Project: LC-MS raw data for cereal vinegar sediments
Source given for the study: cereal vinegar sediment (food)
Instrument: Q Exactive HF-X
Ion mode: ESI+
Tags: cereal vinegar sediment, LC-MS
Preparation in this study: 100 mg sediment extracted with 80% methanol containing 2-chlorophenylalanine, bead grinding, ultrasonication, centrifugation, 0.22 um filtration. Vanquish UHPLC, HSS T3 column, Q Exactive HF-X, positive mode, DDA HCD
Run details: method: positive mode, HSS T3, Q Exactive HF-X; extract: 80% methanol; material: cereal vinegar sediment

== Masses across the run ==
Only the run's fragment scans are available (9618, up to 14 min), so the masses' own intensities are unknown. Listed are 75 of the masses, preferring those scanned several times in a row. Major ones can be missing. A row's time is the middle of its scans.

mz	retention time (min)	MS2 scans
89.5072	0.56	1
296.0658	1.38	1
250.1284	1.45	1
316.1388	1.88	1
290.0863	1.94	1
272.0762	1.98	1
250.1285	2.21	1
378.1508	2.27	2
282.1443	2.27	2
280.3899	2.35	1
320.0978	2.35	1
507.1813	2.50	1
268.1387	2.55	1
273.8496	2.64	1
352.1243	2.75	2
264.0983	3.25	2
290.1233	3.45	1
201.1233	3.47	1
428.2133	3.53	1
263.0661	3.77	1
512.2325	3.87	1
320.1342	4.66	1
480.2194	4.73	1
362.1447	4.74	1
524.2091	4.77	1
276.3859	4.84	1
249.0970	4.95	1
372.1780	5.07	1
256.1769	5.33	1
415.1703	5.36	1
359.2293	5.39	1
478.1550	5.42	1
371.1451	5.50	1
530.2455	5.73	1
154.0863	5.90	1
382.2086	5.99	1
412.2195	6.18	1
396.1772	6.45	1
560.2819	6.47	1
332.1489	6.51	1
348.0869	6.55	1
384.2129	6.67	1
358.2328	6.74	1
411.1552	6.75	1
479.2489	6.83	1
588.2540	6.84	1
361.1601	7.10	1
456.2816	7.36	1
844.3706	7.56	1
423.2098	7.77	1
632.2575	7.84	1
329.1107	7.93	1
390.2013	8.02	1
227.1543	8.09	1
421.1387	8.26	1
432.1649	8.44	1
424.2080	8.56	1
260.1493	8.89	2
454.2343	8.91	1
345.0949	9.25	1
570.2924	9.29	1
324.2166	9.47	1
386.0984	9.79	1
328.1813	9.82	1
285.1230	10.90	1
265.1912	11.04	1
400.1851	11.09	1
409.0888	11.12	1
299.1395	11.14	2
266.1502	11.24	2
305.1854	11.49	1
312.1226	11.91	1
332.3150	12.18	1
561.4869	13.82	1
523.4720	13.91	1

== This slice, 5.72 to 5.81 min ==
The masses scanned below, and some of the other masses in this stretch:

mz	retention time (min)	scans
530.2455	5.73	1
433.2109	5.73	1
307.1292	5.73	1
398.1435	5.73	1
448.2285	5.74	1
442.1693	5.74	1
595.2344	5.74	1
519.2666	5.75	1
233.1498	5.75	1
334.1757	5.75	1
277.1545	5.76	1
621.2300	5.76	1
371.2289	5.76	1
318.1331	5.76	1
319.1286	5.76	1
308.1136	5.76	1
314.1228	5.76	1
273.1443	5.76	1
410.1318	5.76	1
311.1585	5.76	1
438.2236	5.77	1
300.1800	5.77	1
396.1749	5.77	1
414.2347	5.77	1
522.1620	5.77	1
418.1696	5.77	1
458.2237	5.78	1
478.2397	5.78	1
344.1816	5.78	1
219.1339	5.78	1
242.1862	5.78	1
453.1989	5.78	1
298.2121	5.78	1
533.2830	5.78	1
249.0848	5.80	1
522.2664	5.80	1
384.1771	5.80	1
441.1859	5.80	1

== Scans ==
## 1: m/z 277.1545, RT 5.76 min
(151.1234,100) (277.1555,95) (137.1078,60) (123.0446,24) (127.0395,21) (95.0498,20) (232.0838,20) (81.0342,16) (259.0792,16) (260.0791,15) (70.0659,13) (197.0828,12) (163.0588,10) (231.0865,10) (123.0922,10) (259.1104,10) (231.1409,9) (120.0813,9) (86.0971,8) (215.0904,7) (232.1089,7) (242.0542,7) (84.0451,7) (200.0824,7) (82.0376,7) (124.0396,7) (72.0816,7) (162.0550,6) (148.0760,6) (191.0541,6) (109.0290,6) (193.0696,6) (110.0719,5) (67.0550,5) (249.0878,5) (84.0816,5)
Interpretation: Best ion formula, uncertain: C15H21N2O3+.
Peaks:
- 67.0550 = C5H7+
- 70.0659 = C4H8N+
- 72.0816 = C4H10N+
- 81.0342 = C5H5O+
- 84.0451 = C4H6NO+
- 84.0816 = C5H10N+
- 86.0971 = C5H12N+
- 95.0498 = C6H7O+
- 109.0290 = C6H5O2+
- 120.0813 = C8H10N+
- 123.0446 = C7H7O2+
- 123.0922 = C7H11N2+
- 124.0396 = C6H6NO2+
- 127.0395 = C6H7O3+
- 137.1078 = C8H13N2+
- 148.0760 = C9H10NO+
- 151.1234 = C9H15N2+
- 162.0550 = C9H8NO2+
- 277.1555 = C15H21N2O3+ (precursor)

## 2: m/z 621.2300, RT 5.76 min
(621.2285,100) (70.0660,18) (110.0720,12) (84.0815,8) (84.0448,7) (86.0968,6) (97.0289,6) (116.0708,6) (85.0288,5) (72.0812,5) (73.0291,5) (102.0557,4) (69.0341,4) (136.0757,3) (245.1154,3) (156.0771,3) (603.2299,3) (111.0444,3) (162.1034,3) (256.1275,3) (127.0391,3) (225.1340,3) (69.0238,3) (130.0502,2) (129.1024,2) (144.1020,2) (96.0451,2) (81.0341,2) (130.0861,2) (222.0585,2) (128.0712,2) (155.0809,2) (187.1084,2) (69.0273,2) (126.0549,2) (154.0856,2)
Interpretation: By mass alone: 162.1034 C9H12N3+, 156.0771 C6H10N3O2+, 130.0502 C5H8NO3+, 128.0712 C6H10NO2+, 116.0708 C5H10NO2+, 111.0444 C6H7O2+, 110.0720 C5H8N3+, 102.0557 C4H8NO2+, 97.0289 C5H5O2+, 96.0451 C5H6NO+, 86.0968 C5H12N+, 85.0288 C4H5O2+, 84.0815 C5H10N+, 84.0448 C4H6NO+, 81.0341 C5H5O+, 73.0291 C3H5O2+, 72.0812 C4H10N+, 70.0660 C4H8N+, 69.0341 C4H5O+.

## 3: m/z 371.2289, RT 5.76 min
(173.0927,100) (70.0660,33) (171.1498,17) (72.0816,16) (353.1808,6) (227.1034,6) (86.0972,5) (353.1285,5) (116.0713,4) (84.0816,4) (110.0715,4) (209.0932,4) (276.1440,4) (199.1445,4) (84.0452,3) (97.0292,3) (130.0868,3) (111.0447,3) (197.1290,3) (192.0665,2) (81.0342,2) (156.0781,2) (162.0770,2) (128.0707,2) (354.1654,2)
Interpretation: Likely formula C17H30N4O5 ([M+H]+, ion C17H31N4O5+).
Peaks:
- 70.0660 = C4H8N+
- 72.0816 = C4H10N+
- 84.0816 = C5H10N+
- 86.0972 = C5H12N+
- 116.0713 = C5H10NO2+
- 171.1498 = C9H19N2O+
- 173.0927 = C7H13N2O3+
- 227.1034 = C10H15N2O4+

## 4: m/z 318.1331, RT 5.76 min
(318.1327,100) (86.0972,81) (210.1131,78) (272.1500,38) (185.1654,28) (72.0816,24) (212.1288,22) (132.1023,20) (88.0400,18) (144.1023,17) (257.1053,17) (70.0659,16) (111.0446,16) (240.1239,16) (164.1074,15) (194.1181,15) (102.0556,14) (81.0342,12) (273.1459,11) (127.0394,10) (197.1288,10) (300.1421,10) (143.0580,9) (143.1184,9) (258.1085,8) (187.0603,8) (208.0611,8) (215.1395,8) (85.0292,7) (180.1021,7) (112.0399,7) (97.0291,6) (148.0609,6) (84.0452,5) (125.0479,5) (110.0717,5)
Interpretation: By mass alone: 164.1074 C10H14NO+, 144.1023 C7H14NO2+, 143.1184 C7H15N2O+, 132.1023 C6H14NO2+, 127.0394 C6H7O3+, 112.0399 C5H6NO2+, 111.0446 C6H7O2+, 110.0717 C5H8N3+, 102.0556 C4H8NO2+, 97.0291 C5H5O2+, 88.0400 C3H6NO2+, 86.0972 C5H12N+, 85.0292 C4H5O2+, 84.0452 C4H6NO+, 81.0342 C5H5O+, 72.0816 C4H10N+, 70.0659 C4H8N+.

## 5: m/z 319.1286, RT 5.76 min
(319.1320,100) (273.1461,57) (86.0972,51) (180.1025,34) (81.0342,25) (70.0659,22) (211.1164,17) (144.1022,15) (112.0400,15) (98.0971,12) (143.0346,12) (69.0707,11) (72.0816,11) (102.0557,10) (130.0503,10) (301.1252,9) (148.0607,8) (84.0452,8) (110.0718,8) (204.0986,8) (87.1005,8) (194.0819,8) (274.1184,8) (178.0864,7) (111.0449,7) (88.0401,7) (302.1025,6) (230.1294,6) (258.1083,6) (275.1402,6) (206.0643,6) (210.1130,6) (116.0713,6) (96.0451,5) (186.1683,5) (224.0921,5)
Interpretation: Best ion formula, uncertain: C16H19N2O5+. A better scan would help confirm this.
Peaks:
- 69.0707 = C5H9+
- 70.0659 = C4H8N+
- 72.0816 = C4H10N+
- 81.0342 = C5H5O+
- 84.0452 = C4H6NO+
- 86.0972 = C5H12N+
- 88.0401 = C3H6NO2+
- 96.0451 = C5H6NO+
- 98.0971 = C6H12N+
- 102.0557 = C4H8NO2+
- 111.0449 = C6H7O2+
- 112.0400 = C5H6NO2+
- 116.0713 = C5H10NO2+
- 130.0503 = C5H8NO3+
- 143.0346 = C6H7O4+
- 144.1022 = C7H14NO2+
- 148.0607 = C5H10NO4+
- 178.0864 = C10H12NO2+
- 180.1025 = C10H14NO2+
- 194.0819 = C10H12NO3+
- 210.1130 = C11H16NO3+
- 224.0921 = C11H14NO4+ (C5H5NO lost)
- 275.1402 = C15H19N2O3+ (CO2 lost)
- 319.1320 = C16H19N2O5+ (precursor)

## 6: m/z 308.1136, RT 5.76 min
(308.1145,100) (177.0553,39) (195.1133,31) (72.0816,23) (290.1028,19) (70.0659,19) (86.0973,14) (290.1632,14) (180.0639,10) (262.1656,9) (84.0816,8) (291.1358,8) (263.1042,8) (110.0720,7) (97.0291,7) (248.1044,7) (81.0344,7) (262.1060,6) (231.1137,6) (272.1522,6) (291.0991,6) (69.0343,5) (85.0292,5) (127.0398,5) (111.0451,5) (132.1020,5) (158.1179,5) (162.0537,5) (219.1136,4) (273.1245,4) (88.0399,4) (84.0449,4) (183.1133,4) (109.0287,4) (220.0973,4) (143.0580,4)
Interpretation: Best ion formula, uncertain: C15H18NO6+. A better scan would help confirm this.
Peaks:
- 69.0343 = C4H5O+
- 70.0659 = C4H8N+
- 72.0816 = C4H10N+
- 81.0344 = C5H5O+
- 84.0449 = C4H6NO+
- 84.0816 = C5H10N+
- 85.0292 = C4H5O2+
- 86.0973 = C5H12N+
- 88.0399 = C3H6NO2+
- 97.0291 = C5H5O2+
- 109.0287 = C6H5O2+
- 111.0451 = C6H7O2+
- 127.0398 = C6H7O3+
- 177.0553 = C10H9O3+
- 220.0973 = C12H14NO3+ (C3H4O3 lost)
- 290.1028 = C15H16NO5+ (H2O lost)
- 308.1145 = C15H18NO6+ (precursor)

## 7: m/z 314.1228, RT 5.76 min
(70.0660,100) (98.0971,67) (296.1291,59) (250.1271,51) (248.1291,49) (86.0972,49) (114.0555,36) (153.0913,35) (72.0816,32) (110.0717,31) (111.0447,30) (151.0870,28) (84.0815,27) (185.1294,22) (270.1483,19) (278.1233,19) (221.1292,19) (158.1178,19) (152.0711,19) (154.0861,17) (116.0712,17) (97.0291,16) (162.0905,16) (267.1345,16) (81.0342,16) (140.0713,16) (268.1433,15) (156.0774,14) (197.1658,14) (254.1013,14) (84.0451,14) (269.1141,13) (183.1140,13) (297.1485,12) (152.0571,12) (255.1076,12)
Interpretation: Precursor loses C6H10O5 to 152.0711, C8H13NO5 to 111.0447. By mass alone: 156.0774 C6H10N3O2+, 152.0711 C8H10NO2+, 151.0870 C8H11N2O+, 140.0713 C7H10NO2+, 116.0712 C5H10NO2+, 114.0555 C5H8NO2+, 111.0447 C6H7O2+, 110.0717 C5H8N3+, 98.0971 C6H12N+, 97.0291 C5H5O2+, 86.0972 C5H12N+, 84.0815 C5H10N+, 84.0451 C4H6NO+, 81.0342 C5H5O+, 72.0816 C4H10N+, 70.0660 C4H8N+.

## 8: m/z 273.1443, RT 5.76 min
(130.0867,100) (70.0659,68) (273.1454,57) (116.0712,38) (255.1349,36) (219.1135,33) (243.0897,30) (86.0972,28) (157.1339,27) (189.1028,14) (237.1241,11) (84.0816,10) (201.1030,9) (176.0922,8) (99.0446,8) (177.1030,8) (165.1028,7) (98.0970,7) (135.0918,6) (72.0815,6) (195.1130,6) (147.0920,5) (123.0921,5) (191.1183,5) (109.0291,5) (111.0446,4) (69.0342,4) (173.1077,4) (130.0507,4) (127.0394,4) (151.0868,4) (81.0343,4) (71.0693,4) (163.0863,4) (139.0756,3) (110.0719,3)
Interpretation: The ion is C12H21N2O5+.
Peaks:
- 69.0342 = C4H5O+
- 70.0659 = C4H8N+
- 72.0815 = C4H10N+
- 84.0816 = C5H10N+
- 86.0972 = C5H12N+
- 98.0970 = C6H12N+
- 99.0446 = C5H7O2+
- 109.0291 = C6H5O2+
- 111.0446 = C6H7O2+
- 116.0712 = C5H10NO2+
- 123.0921 = C7H11N2+
- 127.0394 = C6H7O3+
- 130.0507 = C5H8NO3+
- 130.0867 = C6H12NO2+
- 135.0918 = C8H11N2+
- 147.0920 = C9H11N2+
- 151.0868 = C8H11N2O+
- 157.1339 = C8H17N2O+
- 165.1028 = C9H13N2O+
- 173.1077 = C11H13N2+
- 176.0922 = C7H14NO4+ (C5H7NO lost)
- 177.1030 = C10H13N2O+
- 189.1028 = C11H13N2O+
- 191.1183 = C11H15N2O+
- 195.1130 = C10H15N2O2+ (C2H6O3 lost)
- 201.1030 = C12H13N2O+
- 219.1135 = C12H15N2O2+ (3 H2O lost)
- 237.1241 = C12H17N2O3+ (2 H2O lost)
- 255.1349 = C12H19N2O4+ (H2O lost)
- 273.1454 = C12H21N2O5+ (precursor)

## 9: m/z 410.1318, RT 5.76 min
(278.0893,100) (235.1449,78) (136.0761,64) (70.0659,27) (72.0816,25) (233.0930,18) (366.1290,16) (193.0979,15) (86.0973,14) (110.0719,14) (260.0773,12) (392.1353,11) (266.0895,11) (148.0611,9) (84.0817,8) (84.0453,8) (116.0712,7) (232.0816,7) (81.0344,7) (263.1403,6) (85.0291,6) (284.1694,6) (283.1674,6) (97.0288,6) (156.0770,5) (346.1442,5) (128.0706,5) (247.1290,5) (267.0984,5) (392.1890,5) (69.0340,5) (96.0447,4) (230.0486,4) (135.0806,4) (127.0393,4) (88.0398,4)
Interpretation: By mass alone: 156.0770 C6H10N3O2+, 148.0611 C5H10NO4+, 136.0761 C8H10NO+, 116.0712 C5H10NO2+, 110.0719 C5H8N3+, 97.0288 C5H5O2+, 86.0973 C5H12N+, 85.0291 C4H5O2+, 84.0817 C5H10N+, 84.0453 C4H6NO+, 81.0344 C5H5O+, 72.0816 C4H10N+, 70.0659 C4H8N+. Formula candidates: C19H19F3N3O4+ 0.42.

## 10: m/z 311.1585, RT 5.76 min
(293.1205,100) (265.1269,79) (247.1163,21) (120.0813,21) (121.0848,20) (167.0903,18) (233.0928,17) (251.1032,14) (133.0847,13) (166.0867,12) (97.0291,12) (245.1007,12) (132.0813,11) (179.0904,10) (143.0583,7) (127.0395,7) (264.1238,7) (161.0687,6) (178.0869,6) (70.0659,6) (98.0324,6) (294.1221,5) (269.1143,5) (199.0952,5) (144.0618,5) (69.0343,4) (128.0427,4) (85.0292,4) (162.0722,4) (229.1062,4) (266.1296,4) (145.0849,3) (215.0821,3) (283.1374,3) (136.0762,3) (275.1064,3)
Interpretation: By mass alone: 132.0813 C9H10N+, 127.0395 C6H7O3+, 120.0813 C8H10N+, 97.0291 C5H5O2+, 70.0659 C4H8N+.

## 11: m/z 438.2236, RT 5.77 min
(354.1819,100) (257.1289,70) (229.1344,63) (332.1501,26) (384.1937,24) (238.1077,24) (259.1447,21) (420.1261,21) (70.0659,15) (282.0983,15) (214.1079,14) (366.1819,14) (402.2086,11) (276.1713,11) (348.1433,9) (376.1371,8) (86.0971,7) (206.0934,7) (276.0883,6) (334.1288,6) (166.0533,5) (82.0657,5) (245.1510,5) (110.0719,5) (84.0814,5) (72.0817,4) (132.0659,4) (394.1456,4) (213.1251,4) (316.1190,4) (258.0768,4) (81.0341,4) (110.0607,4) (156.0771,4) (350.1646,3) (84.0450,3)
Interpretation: Precursor loses 3 H2O to 384.1937, C6H10O5 to 276.1713. Formula candidates: C21H32N3O7+ 0.74. The first would be C21H31N3O7 as [M+H]+. Under C21H32N3O7+: fragments: 384.1937 C21H26N3O4+, 366.1819 C21H24N3O3+, 354.1819 C20H24N3O3+, 334.1288 C17H20NO6+, 332.1501 C18H22NO5+, 282.0983 C13H16NO6+, 276.1713 C15H22N3O2+, 276.0883 C14H14NO5+, 259.1447 C15H19N2O2+, 257.1289 C15H17N2O2+, 245.1510 C11H21N2O4+, 238.1077 C12H16NO4+, 229.1344 C14H17N2O+, 214.1079 C10H16NO4+, 206.0934 C10H12N3O2+, 110.0719 C5H8N3+, 86.0971 C5H12N+, 84.0814 C5H10N+, 82.0657 C5H8N+, 72.0817 C4H10N+, 70.0659 C4H8N+.

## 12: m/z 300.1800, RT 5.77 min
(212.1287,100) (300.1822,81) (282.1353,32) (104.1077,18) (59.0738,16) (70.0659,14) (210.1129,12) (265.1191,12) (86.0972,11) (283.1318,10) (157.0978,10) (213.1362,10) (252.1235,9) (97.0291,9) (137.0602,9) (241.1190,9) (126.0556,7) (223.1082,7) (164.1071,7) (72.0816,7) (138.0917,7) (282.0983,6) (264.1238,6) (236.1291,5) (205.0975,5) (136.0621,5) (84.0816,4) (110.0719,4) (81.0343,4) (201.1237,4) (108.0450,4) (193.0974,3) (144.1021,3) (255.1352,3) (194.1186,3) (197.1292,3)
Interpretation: Best ion formula, uncertain: C15H26NO5+.
Peaks:
- 70.0659 = C4H8N+
- 72.0816 = C4H10N+
- 81.0343 = C5H5O+
- 84.0816 = C5H10N+
- 86.0972 = C5H12N+
- 97.0291 = C5H5O2+
- 104.1077 = C5H14NO+
- 126.0556 = C6H8NO2+
- 136.0621 = C4H10NO4+
- 137.0602 = C8H9O2+
- 138.0917 = C8H12NO+
- 164.1071 = C10H14NO+
- 210.1129 = C11H16NO3+ (C4H10O2 lost)
- 212.1287 = C11H18NO3+ (C4H8O2 lost)
- 236.1291 = C13H18NO3+
- 252.1235 = C13H18NO4+
- 300.1822 = C15H26NO5+ (precursor)

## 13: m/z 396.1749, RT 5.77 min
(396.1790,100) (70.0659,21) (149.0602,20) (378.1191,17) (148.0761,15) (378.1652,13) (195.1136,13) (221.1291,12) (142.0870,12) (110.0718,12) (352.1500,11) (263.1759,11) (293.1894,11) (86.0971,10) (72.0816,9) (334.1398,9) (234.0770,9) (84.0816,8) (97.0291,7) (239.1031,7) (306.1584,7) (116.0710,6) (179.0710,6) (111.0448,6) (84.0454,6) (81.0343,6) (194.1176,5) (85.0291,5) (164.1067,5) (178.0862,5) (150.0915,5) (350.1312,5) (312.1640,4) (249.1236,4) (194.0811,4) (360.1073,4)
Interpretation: Precursor loses H2O to 378.1652. By mass alone: 142.0870 C7H12NO2+, 116.0710 C5H10NO2+, 111.0448 C6H7O2+, 110.0718 C5H8N3+, 97.0291 C5H5O2+, 86.0971 C5H12N+, 85.0291 C4H5O2+, 84.0816 C5H10N+, 81.0343 C5H5O+, 72.0816 C4H10N+, 70.0659 C4H8N+.

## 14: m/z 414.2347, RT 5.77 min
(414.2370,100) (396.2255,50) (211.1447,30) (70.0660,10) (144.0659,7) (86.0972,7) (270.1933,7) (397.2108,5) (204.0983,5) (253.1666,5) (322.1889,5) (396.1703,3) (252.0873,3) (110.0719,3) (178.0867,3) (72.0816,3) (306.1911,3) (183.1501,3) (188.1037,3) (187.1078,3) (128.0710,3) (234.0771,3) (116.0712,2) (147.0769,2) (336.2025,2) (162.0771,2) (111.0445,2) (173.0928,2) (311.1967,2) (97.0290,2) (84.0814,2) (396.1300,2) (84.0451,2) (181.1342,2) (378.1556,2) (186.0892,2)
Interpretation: Best ion formula, uncertain: C18H32N5O6+.
Peaks:
- 70.0660 = C4H8N+
- 72.0816 = C4H10N+
- 84.0814 = C5H10N+
- 86.0972 = C5H12N+
- 97.0290 = C5H5O2+
- 110.0719 = C5H8N3+
- 111.0445 = C6H7O2+
- 116.0712 = C5H10NO2+
- 128.0710 = C6H10NO2+
- 144.0659 = C6H10NO3+
- 147.0769 = C5H11N2O3+
- 162.0771 = C6H12NO4+
- 173.0928 = C7H13N2O3+
- 178.0867 = C10H12NO2+
- 183.1501 = C10H19N2O+
- 187.1078 = C8H15N2O3+
- 188.1037 = C7H14N3O3+
- 204.0983 = C7H14N3O4+
- 211.1447 = C11H19N2O2+
- 252.0873 = C12H14NO5+
- 270.1933 = C12H24N5O2+
- 322.1889 = C15H24N5O3+ (C3H8O3 lost)
- 396.2255 = C18H30N5O5+ (H2O lost)
- 397.2108 = C18H29N4O6+ (NH3 lost)
- 414.2370 = C18H32N5O6+ (precursor)

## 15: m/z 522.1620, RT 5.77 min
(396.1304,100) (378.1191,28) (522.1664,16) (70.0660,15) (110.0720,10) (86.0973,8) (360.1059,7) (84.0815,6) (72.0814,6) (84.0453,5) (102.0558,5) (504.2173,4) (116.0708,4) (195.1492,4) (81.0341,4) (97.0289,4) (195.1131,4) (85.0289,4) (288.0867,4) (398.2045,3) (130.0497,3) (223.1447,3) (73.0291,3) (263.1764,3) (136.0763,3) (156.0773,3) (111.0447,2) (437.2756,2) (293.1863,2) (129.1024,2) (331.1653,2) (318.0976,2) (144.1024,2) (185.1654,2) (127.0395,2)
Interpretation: By mass alone: 110.0720 C5H8N3+, 86.0973 C5H12N+, 84.0815 C5H10N+, 72.0814 C4H10N+, 70.0660 C4H8N+. Formula candidates: C25H24N5O8+ 0.26.

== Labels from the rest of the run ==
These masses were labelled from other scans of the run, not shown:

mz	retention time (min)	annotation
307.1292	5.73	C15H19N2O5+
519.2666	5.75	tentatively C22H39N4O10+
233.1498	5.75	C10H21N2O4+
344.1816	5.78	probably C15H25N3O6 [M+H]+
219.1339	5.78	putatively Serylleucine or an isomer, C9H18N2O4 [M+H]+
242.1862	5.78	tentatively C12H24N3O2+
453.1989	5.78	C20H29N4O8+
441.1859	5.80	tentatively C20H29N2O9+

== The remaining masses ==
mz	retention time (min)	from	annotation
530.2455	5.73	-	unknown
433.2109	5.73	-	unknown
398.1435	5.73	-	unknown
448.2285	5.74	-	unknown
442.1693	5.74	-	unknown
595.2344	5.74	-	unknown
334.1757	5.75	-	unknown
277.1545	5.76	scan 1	tentatively C15H21N2O3+
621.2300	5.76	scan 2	unknown
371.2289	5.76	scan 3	probably C17H30N4O5 [M+H]+
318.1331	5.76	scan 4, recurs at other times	unknown (perhaps background, or a peak's tail)
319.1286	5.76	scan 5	tentatively C16H19N2O5+
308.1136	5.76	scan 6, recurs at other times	tentatively C15H18NO6+ (perhaps background, or a peak's tail)
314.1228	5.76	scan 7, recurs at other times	unknown (perhaps background, or a peak's tail)
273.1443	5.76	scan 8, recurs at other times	C12H21N2O5+ (perhaps background, or a peak's tail)
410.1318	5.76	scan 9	unknown
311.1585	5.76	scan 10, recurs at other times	unknown (perhaps background, or a peak's tail)
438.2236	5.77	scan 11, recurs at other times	unknown (perhaps background, or a peak's tail)
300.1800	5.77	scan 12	tentatively C15H26NO5+
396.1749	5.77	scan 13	unknown
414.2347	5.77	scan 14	tentatively C18H32N5O6+
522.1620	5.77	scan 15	unknown
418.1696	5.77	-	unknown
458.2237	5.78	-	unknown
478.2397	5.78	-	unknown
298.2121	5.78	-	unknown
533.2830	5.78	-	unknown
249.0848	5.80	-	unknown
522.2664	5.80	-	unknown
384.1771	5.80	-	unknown